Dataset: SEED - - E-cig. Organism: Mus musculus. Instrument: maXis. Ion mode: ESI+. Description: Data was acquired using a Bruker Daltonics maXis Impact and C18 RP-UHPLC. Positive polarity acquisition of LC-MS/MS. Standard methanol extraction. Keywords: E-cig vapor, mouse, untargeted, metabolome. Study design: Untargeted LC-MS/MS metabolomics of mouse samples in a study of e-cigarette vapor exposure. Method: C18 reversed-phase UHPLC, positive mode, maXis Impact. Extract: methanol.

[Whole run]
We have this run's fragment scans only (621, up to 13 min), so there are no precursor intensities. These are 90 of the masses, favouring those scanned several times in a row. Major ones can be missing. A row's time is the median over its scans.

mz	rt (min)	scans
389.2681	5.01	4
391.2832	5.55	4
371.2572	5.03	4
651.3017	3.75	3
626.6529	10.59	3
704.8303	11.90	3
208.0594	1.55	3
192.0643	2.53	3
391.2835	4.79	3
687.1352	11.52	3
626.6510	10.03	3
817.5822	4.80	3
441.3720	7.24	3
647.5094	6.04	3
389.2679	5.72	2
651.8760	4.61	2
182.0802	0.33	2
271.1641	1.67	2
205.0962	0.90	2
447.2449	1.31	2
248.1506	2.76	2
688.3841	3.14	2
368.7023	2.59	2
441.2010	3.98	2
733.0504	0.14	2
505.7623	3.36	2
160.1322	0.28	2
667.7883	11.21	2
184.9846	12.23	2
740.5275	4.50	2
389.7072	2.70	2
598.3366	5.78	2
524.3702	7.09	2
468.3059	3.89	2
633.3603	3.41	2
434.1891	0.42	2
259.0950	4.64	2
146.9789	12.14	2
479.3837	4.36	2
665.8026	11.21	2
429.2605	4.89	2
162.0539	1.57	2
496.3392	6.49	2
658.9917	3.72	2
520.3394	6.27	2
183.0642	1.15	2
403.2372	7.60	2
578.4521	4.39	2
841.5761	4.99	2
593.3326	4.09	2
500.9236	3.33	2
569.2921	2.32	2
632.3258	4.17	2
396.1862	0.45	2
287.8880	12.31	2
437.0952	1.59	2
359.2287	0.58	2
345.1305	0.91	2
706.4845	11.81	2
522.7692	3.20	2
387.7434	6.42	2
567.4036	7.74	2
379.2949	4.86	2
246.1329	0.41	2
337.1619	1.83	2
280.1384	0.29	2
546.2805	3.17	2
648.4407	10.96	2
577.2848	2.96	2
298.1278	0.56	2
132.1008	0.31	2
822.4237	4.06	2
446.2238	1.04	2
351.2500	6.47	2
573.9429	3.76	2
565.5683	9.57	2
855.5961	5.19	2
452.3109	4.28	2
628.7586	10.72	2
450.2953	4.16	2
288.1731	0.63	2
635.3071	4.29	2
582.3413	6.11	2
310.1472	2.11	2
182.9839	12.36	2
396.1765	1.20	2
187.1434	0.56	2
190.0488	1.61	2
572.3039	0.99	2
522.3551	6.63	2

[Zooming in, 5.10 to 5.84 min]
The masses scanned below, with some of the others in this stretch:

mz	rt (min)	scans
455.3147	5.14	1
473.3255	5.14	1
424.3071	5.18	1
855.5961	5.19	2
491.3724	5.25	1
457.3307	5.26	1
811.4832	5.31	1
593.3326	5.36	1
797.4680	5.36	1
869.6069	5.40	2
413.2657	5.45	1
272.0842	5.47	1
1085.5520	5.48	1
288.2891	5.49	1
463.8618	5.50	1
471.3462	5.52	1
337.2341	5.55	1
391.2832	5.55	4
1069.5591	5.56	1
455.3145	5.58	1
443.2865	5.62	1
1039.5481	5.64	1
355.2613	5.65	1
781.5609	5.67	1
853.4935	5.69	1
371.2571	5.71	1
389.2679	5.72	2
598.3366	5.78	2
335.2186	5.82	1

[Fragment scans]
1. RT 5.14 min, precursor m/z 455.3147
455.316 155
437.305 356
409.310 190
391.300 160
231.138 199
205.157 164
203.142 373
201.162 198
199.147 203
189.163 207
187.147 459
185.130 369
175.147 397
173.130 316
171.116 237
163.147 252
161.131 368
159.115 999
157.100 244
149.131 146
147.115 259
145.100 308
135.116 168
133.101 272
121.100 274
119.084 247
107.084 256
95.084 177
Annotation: Composition C29H43O4+; not identified further. (p = 0.99).
Assigned peaks: m/z 455.316 C29H43O4+ precursor; m/z 437.305 C29H41O3+; m/z 409.310 C28H41O2+; m/z 231.138 C15H19O2+; m/z 205.157 C14H21O+; m/z 203.142 C14H19O+; m/z 201.162 C15H21+; m/z 199.147 C15H19+; m/z 189.163 C14H21+; m/z 187.147 C14H19+; m/z 185.130 C14H17+; m/z 175.147 C13H19+; m/z 173.130 C13H17+; m/z 171.116 C13H15+; m/z 163.147 C12H19+; m/z 161.131 C12H17+; m/z 159.115 C12H15+; m/z 157.100 C12H13+; m/z 149.131 C11H17+; m/z 147.115 C11H15+; m/z 145.100 C11H13+; m/z 135.116 C10H15+; m/z 133.101 C10H13+; m/z 121.100 C9H13+; m/z 119.084 C9H11+; m/z 107.084 C8H11+; m/z 95.084 C7H11+

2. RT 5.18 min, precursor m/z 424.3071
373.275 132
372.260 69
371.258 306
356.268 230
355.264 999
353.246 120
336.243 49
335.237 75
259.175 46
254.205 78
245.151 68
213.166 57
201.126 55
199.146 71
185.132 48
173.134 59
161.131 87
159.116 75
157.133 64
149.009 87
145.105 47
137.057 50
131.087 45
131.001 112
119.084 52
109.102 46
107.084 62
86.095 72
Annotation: Best ion formula, uncertain: C24H42NO5+.

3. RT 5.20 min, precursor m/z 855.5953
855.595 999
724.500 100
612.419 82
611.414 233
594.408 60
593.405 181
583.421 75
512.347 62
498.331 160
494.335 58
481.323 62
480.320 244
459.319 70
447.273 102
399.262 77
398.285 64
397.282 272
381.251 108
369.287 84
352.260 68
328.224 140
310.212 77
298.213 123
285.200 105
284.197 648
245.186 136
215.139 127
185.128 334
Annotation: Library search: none. No formula scored well.

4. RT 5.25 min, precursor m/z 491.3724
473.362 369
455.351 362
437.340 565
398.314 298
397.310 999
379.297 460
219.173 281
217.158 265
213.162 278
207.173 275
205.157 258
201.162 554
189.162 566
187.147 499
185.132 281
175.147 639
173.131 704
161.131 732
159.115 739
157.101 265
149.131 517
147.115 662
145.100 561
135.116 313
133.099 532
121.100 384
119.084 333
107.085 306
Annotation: C30H51O5+; most likely C30H50O5 as [M+H]+. No structure assigned. (p = 0.87).
Assigned peaks: m/z 473.362 C30H49O4+; m/z 455.351 C30H47O3+; m/z 437.340 C30H45O2+; m/z 397.310 C27H41O2+; m/z 379.297 C27H39O+; m/z 219.173 C15H23O+; m/z 217.158 C15H21O+; m/z 213.162 C16H21+; m/z 207.173 C14H23O+; m/z 205.157 C14H21O+; m/z 201.162 C15H21+; m/z 189.162 C14H21+; m/z 187.147 C14H19+; m/z 185.132 C14H17+; m/z 175.147 C13H19+; m/z 173.131 C13H17+; m/z 161.131 C12H17+; m/z 159.115 C12H15+; m/z 157.101 C12H13+; m/z 149.131 C11H17+; m/z 147.115 C11H15+; m/z 145.100 C11H13+; m/z 135.116 C10H15+; m/z 133.099 C10H13+; m/z 121.100 C9H13+; m/z 119.084 C9H11+; m/z 107.085 C8H11+

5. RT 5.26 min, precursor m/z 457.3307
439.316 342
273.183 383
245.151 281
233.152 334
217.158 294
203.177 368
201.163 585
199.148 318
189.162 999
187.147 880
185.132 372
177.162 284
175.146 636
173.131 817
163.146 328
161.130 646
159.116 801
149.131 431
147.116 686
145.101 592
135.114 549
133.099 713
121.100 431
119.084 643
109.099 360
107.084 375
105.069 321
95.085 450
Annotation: C29H45O4+; most likely C29H44O4 as [M+H]+. No structure assigned. (p = 0.85).
Assigned peaks: m/z 439.316 C29H43O3+; m/z 273.183 C18H25O2+; m/z 245.151 C16H21O2+; m/z 233.152 C15H21O2+; m/z 217.158 C15H21O+; m/z 203.177 C15H23+; m/z 201.163 C15H21+; m/z 199.148 C15H19+; m/z 189.162 C14H21+; m/z 187.147 C14H19+; m/z 185.132 C14H17+; m/z 177.162 C13H21+; m/z 175.146 C13H19+; m/z 173.131 C13H17+; m/z 163.146 C12H19+; m/z 161.130 C12H17+; m/z 159.116 C12H15+; m/z 149.131 C11H17+; m/z 147.116 C11H15+; m/z 145.101 C11H13+; m/z 135.114 C10H15+; m/z 133.099 C10H13+; m/z 121.100 C9H13+; m/z 119.084 C9H11+; m/z 109.099 C8H13+; m/z 107.084 C8H11+; m/z 105.069 C8H9+; m/z 95.085 C7H11+
Structure candidates for C29H44O4 [M+H]+, most likely first: 30-Norhederagenin, C=C1CCC2(C(=O)O)CCC3(C)C(=CCC4C5(C)CCC(O)C(C)(CO)C5CCC43C)C2C1: 0.17; other: 0.83

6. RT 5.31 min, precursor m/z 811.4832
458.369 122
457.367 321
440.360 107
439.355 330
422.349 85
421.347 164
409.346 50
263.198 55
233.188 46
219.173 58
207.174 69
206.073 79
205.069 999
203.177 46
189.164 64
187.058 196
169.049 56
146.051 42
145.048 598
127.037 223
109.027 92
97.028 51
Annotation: C43H71O14+; most likely C43H70O14 as [M+H]+. No structure assigned. (p = 0.94). Likely class: Prenol lipids.
Assigned peaks: m/z 457.367 C30H49O3+; m/z 439.355 C30H47O2+; m/z 421.347 C23H49O6+; m/z 409.346 C29H45O+; m/z 263.198 C17H27O2+; m/z 233.188 C16H25O+; m/z 219.173 C15H23O+; m/z 207.174 C14H23O+; m/z 205.069 C8H13O6+; m/z 203.177 C15H23+; m/z 187.058 C8H11O5+; m/z 169.049 C8H9O4+; m/z 145.048 C6H9O4+; m/z 127.037 C6H7O3+; m/z 109.027 C6H5O2+; m/z 97.028 C5H5O2+

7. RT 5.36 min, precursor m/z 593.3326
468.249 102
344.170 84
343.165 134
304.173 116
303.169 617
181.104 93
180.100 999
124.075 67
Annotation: Tentatively Urobilinogen, CCC1=C(C)C(Cc2[nH]c(Cc3[nH]c(CC4NC(=O)C(C)=C4CC)c(C)c3CCC(=O)O)c(CCC(=O)O)c2C)NC1=O (C33H44N4O6, [M+H]+). (p = 0.65).
Assigned peaks: m/z 180.100 C10H14NO2+; m/z 124.075 C7H10NO+
Structure candidates for C33H44N4O6 [M+H]+, most likely first: Urobilinogen, CCC1=C(C)C(Cc2[nH]c(Cc3[nH]c(CC4NC(=O)C(C)=C4CC)c(C)c3CCC(=O)O)c(CCC(=O)O)c2C)NC1=O: 0.65; CCC1=C(C)C(Cc2[nH]c(Cc3[nH]c(CC4NC(=O)C(CC)=C4C)c(C)c3CCC(=O)O)c(CCC(=O)O)c2C)NC1=O: 0.06; other: 0.29

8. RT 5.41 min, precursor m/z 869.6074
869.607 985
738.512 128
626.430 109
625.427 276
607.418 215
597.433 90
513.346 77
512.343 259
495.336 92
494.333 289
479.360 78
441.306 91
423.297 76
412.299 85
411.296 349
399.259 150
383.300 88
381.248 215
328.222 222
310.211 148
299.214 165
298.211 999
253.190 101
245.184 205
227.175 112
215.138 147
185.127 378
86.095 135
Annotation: C43H81N8O10+; most likely C43H80N8O10 as [M+H]+. No structure assigned. (p = 0.87). Likely class: Carboxylic acids and derivatives.
Assigned peaks: m/z 869.607 C43H81N8O10+ precursor; m/z 494.333 C25H44N5O5+; m/z 479.360 C20H47N8O5+; m/z 310.211 C16H28N3O3+; m/z 253.190 C14H25N2O2+; m/z 245.184 C12H25N2O3+; m/z 227.175 C12H23N2O2+; m/z 215.138 C10H19N2O3+; m/z 185.127 C9H17N2O2+; m/z 86.095 C5H12N+

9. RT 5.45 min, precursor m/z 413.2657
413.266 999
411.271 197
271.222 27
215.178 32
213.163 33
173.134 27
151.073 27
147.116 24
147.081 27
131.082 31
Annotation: Composition C24H38NaO4+; not identified further. This ion alone may not settle the call.

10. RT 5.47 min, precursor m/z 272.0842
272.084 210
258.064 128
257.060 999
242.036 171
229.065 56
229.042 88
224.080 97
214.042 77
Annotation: Tentatively COc1cc(SC)ccc1-c1nc2ccncc2[nH]1 (C14H13N3OS, [M+H]+). (p = 0.59).
Assigned peaks: m/z 272.084 C14H14N3OS+ precursor; m/z 242.036 C12H8N3OS+; m/z 229.042 C12H9N2OS+; m/z 224.080 C13H10N3O+; m/z 214.042 C11H8N3S+
Structure candidates for C14H13N3OS [M+H]+, most likely first: COc1cc(SC)ccc1-c1nc2ccncc2[nH]1: 0.59; other: 0.41

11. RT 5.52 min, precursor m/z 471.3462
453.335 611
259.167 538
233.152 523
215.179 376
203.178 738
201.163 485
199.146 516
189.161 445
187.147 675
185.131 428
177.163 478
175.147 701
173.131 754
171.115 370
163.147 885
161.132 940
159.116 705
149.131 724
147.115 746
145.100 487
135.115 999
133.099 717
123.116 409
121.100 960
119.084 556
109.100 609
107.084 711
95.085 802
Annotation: C30H47O4+; most likely C30H46O4 as [M+H]+. No structure assigned. (p = 0.78).
Assigned peaks: m/z 453.335 C30H45O3+; m/z 259.167 C17H23O2+; m/z 233.152 C15H21O2+; m/z 215.179 C16H23+; m/z 203.178 C15H23+; m/z 201.163 C15H21+; m/z 199.146 C15H19+; m/z 189.161 C14H21+; m/z 187.147 C14H19+; m/z 185.131 C14H17+; m/z 177.163 C13H21+; m/z 175.147 C13H19+; m/z 173.131 C13H17+; m/z 171.115 C13H15+; m/z 163.147 C12H19+; m/z 161.132 C12H17+; m/z 159.116 C12H15+; m/z 149.131 C11H17+; m/z 147.115 C11H15+; m/z 145.100 C11H13+; m/z 135.115 C10H15+; m/z 133.099 C10H13+; m/z 123.116 C9H15+; m/z 121.100 C9H13+; m/z 119.084 C9H11+; m/z 109.100 C8H13+; m/z 107.084 C8H11+; m/z 95.085 C7H11+

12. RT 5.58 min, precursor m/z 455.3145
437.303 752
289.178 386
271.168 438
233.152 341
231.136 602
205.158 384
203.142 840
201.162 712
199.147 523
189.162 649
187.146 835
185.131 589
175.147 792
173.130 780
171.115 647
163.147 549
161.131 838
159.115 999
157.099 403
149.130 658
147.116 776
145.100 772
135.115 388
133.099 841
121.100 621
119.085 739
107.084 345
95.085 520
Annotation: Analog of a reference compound (C=C(C)C1CCC2(C(=O)O)CCC3(C)C(CCC4C5(C)CCC(=O)C(C)(C)C5C(O)CC43C)C12); mass difference -16.0313, -CH4. That gives C29H42O4 ([M+H]+). The formula is firmer than the structure.
Assigned peaks: m/z 437.303 C29H41O3+; m/z 205.158 C14H21O+; m/z 203.142 C14H19O+; m/z 201.162 C15H21+; m/z 199.147 C15H19+; m/z 189.162 C14H21+; m/z 187.146 C14H19+; m/z 185.131 C14H17+; m/z 175.147 C13H19+; m/z 173.130 C13H17+; m/z 171.115 C13H15+; m/z 163.147 C12H19+; m/z 161.131 C12H17+; m/z 159.115 C12H15+; m/z 157.099 C12H13+; m/z 149.130 C11H17+; m/z 147.116 C11H15+; m/z 145.100 C11H13+; m/z 135.115 C10H15+; m/z 133.099 C10H13+; m/z 121.100 C9H13+; m/z 119.085 C9H11+; m/z 107.084 C8H11+; m/z 95.085 C7H11+

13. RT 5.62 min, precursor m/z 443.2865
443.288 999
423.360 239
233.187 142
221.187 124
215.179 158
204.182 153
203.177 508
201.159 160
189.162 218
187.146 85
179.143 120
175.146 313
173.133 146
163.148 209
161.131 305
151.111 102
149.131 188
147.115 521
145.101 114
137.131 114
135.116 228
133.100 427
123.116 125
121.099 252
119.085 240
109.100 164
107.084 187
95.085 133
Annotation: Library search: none. No formula scored well. By mass alone: 163.148 C12H19+, 135.116 C10H15+, 119.085 C9H11+, 109.100 C8H13+, 95.085 C7H11+.

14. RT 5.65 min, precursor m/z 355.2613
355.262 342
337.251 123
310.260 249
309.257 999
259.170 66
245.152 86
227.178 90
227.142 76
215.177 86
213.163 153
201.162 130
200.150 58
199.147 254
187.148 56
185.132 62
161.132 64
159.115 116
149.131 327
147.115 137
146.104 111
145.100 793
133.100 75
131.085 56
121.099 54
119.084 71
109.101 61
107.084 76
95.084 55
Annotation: Composition C24H35O2+; not identified further. (p = 1.00). Likely class: Steroids and steroid derivatives. May be an in-source fragment.
Assigned peaks: m/z 355.262 C24H35O2+ precursor; m/z 337.251 C24H33O+; m/z 309.257 C23H33+; m/z 245.152 C16H21O2+; m/z 227.178 C17H23+; m/z 227.142 C16H19O+; m/z 215.177 C16H23+; m/z 213.163 C16H21+; m/z 201.162 C15H21+; m/z 199.147 C15H19+; m/z 187.148 C14H19+; m/z 185.132 C14H17+; m/z 161.132 C12H17+; m/z 159.115 C12H15+; m/z 149.131 C11H17+; m/z 147.115 C11H15+; m/z 145.100 C11H13+; m/z 133.100 C10H13+; m/z 131.085 C10H11+; m/z 121.099 C9H13+; m/z 119.084 C9H11+; m/z 109.101 C8H13+; m/z 107.084 C8H11+; m/z 95.084 C7H11+

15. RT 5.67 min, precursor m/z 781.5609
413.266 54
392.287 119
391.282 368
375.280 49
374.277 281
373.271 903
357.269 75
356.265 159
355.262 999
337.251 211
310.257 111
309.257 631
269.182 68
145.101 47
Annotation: Composition C48H77O8+; not identified further. (p = 1.00). Likely class: Steroids and steroid derivatives.
Assigned peaks: m/z 413.266 C26H37O4+; m/z 391.282 C24H39O4+; m/z 373.271 C24H37O3+; m/z 355.262 C24H35O2+; m/z 337.251 C24H33O+; m/z 309.257 C23H33+; m/z 145.101 C11H13+

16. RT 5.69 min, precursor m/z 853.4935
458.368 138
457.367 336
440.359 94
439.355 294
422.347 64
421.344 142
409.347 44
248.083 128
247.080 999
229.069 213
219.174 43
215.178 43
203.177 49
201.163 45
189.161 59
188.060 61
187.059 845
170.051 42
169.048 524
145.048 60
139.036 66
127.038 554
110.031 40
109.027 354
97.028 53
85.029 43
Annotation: C45H73O15+; most likely C45H72O15 as [M+H]+. No structure assigned. (p = 0.91).
Assigned peaks: m/z 457.367 C30H49O3+; m/z 439.355 C30H47O2+; m/z 421.344 C30H45O+; m/z 247.080 C10H15O7+; m/z 229.069 C10H13O6+; m/z 219.174 C15H23O+; m/z 215.178 C16H23+; m/z 203.177 C15H23+; m/z 201.163 C15H21+; m/z 189.161 C14H21+; m/z 187.059 C8H11O5+; m/z 169.048 C8H9O4+; m/z 145.048 C6H9O4+; m/z 127.038 C6H7O3+; m/z 109.027 C6H5O2+; m/z 97.028 C5H5O2+; m/z 85.029 C4H5O2+

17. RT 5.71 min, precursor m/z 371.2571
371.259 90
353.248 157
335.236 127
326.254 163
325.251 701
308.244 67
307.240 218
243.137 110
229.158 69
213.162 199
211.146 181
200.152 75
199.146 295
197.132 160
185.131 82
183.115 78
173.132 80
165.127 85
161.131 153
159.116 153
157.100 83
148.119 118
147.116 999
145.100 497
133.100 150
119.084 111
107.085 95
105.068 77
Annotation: Composition C24H35O3+; not identified further. (p = 1.00). Likely class: Steroids and steroid derivatives.
Assigned peaks: m/z 371.259 C24H35O3+ precursor; m/z 335.236 C24H31O+; m/z 325.251 C23H33O+; m/z 307.240 C23H31+; m/z 243.137 C16H19O2+; m/z 229.158 C16H21O+; m/z 213.162 C16H21+; m/z 211.146 C16H19+; m/z 199.146 C15H19+; m/z 197.132 C15H17+; m/z 185.131 C14H17+; m/z 183.115 C14H15+; m/z 173.132 C13H17+; m/z 165.127 C11H17O+; m/z 161.131 C12H17+; m/z 159.116 C12H15+; m/z 157.100 C12H13+; m/z 147.116 C11H15+; m/z 145.100 C11H13+; m/z 133.100 C10H13+; m/z 119.084 C9H11+; m/z 107.085 C8H11+; m/z 105.068 C8H9+

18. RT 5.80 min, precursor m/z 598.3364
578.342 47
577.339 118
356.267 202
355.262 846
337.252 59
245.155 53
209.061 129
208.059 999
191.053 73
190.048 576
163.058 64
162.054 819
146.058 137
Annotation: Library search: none. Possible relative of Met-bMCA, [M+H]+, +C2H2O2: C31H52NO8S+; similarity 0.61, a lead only. Formula candidates: C31H52NO8S+ 0.12.

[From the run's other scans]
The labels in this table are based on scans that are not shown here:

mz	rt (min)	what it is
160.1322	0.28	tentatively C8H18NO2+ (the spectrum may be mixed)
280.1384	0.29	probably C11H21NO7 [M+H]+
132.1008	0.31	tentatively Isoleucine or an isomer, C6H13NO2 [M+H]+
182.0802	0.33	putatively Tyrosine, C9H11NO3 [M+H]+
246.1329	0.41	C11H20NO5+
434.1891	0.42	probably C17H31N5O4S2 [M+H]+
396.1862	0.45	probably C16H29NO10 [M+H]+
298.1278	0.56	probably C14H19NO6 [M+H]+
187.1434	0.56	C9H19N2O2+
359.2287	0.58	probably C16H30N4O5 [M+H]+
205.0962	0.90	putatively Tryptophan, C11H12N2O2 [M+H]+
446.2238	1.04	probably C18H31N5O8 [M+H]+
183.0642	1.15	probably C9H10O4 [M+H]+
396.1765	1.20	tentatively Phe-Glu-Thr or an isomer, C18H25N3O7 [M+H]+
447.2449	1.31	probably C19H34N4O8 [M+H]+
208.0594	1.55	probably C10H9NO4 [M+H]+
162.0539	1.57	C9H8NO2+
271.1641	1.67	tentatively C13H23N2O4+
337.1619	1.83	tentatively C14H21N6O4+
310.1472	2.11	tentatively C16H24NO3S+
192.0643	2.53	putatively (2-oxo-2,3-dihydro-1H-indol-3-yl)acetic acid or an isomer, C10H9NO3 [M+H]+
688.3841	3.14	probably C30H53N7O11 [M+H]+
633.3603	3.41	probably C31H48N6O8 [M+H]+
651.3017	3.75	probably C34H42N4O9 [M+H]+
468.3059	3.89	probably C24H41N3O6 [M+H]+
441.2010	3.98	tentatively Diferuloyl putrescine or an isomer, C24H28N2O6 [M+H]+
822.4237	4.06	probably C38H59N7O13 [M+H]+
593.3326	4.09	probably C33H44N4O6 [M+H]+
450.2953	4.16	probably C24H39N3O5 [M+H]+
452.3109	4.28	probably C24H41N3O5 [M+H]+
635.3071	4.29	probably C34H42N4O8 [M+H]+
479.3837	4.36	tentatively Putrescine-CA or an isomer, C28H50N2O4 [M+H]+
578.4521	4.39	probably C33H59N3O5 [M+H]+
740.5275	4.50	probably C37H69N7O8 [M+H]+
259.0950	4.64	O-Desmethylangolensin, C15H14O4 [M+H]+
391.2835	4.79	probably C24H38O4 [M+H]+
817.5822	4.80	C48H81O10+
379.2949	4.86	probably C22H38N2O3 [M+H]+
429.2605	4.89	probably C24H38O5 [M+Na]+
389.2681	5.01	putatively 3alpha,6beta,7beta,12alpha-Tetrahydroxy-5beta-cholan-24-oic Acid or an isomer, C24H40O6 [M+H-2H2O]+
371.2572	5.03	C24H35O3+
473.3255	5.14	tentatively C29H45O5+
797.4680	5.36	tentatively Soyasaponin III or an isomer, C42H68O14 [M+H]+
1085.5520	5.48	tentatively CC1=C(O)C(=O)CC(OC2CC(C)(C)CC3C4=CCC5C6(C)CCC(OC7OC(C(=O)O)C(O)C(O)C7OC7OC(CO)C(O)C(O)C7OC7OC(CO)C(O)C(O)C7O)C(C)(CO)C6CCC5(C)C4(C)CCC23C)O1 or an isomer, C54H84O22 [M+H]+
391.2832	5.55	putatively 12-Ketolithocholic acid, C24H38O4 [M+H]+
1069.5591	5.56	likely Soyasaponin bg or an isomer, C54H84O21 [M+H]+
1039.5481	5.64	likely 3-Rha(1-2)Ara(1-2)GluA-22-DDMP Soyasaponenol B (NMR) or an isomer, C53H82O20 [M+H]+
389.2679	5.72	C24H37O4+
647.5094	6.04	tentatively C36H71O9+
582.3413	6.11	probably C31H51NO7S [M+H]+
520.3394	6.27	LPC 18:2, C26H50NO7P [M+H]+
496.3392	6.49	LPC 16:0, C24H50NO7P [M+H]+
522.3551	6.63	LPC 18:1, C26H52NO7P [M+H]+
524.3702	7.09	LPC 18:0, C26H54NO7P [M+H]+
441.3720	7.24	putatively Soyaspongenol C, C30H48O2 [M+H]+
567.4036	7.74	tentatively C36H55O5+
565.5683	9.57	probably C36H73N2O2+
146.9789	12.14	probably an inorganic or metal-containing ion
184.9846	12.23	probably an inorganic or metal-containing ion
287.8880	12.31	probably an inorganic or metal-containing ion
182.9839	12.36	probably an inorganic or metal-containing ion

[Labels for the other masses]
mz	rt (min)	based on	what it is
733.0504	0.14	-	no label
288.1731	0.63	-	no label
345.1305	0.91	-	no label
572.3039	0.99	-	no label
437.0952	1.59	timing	probably [2M+Na]+ of the molecule that gives 208.0594 (C10H9NO4)
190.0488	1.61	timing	probably [M+H-H2O]+ of the molecule that gives 208.0594 (C10H9NO4)
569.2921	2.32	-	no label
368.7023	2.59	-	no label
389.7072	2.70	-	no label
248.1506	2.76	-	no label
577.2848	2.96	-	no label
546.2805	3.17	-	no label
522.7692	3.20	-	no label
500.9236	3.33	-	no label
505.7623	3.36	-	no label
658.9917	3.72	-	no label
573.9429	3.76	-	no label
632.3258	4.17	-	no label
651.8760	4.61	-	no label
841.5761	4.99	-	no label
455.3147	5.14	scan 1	C29H43O4+
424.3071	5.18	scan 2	tentatively C24H42NO5+
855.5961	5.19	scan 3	no label
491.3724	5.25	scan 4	probably C30H50O5 [M+H]+
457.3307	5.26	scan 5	probably C29H44O4 [M+H]+
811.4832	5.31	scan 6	probably C43H70O14 [M+H]+
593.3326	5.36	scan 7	tentatively Urobilinogen, C33H44N4O6 [M+H]+
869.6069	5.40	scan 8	probably C43H80N8O10 [M+H]+
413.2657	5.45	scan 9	probably C24H38NaO4+
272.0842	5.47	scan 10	tentatively COc1cc(SC)ccc1-c1nc2ccncc2[nH]1, C14H13N3OS [M+H]+
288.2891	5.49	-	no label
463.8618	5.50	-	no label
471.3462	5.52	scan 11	probably C30H46O4 [M+H]+
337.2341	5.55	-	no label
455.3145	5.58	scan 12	probably C29H42O4 [M+H]+
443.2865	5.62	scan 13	no label
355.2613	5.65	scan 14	C24H35O2+
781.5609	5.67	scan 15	C48H77O8+
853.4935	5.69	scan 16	probably C45H72O15 [M+H]+
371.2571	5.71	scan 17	C24H35O3+
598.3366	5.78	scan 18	no label
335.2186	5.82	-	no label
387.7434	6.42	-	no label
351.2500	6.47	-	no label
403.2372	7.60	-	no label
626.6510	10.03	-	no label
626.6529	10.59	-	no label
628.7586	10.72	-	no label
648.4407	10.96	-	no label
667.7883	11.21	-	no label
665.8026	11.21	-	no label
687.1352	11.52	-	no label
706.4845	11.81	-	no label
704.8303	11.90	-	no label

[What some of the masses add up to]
- At 1.55 min, 3 masses probably come from one molecule, C10H9NO4: 208.0594 [M+H]+, 190.0488 [M+H-H2O]+ and 437.0952 [2M+Na]+.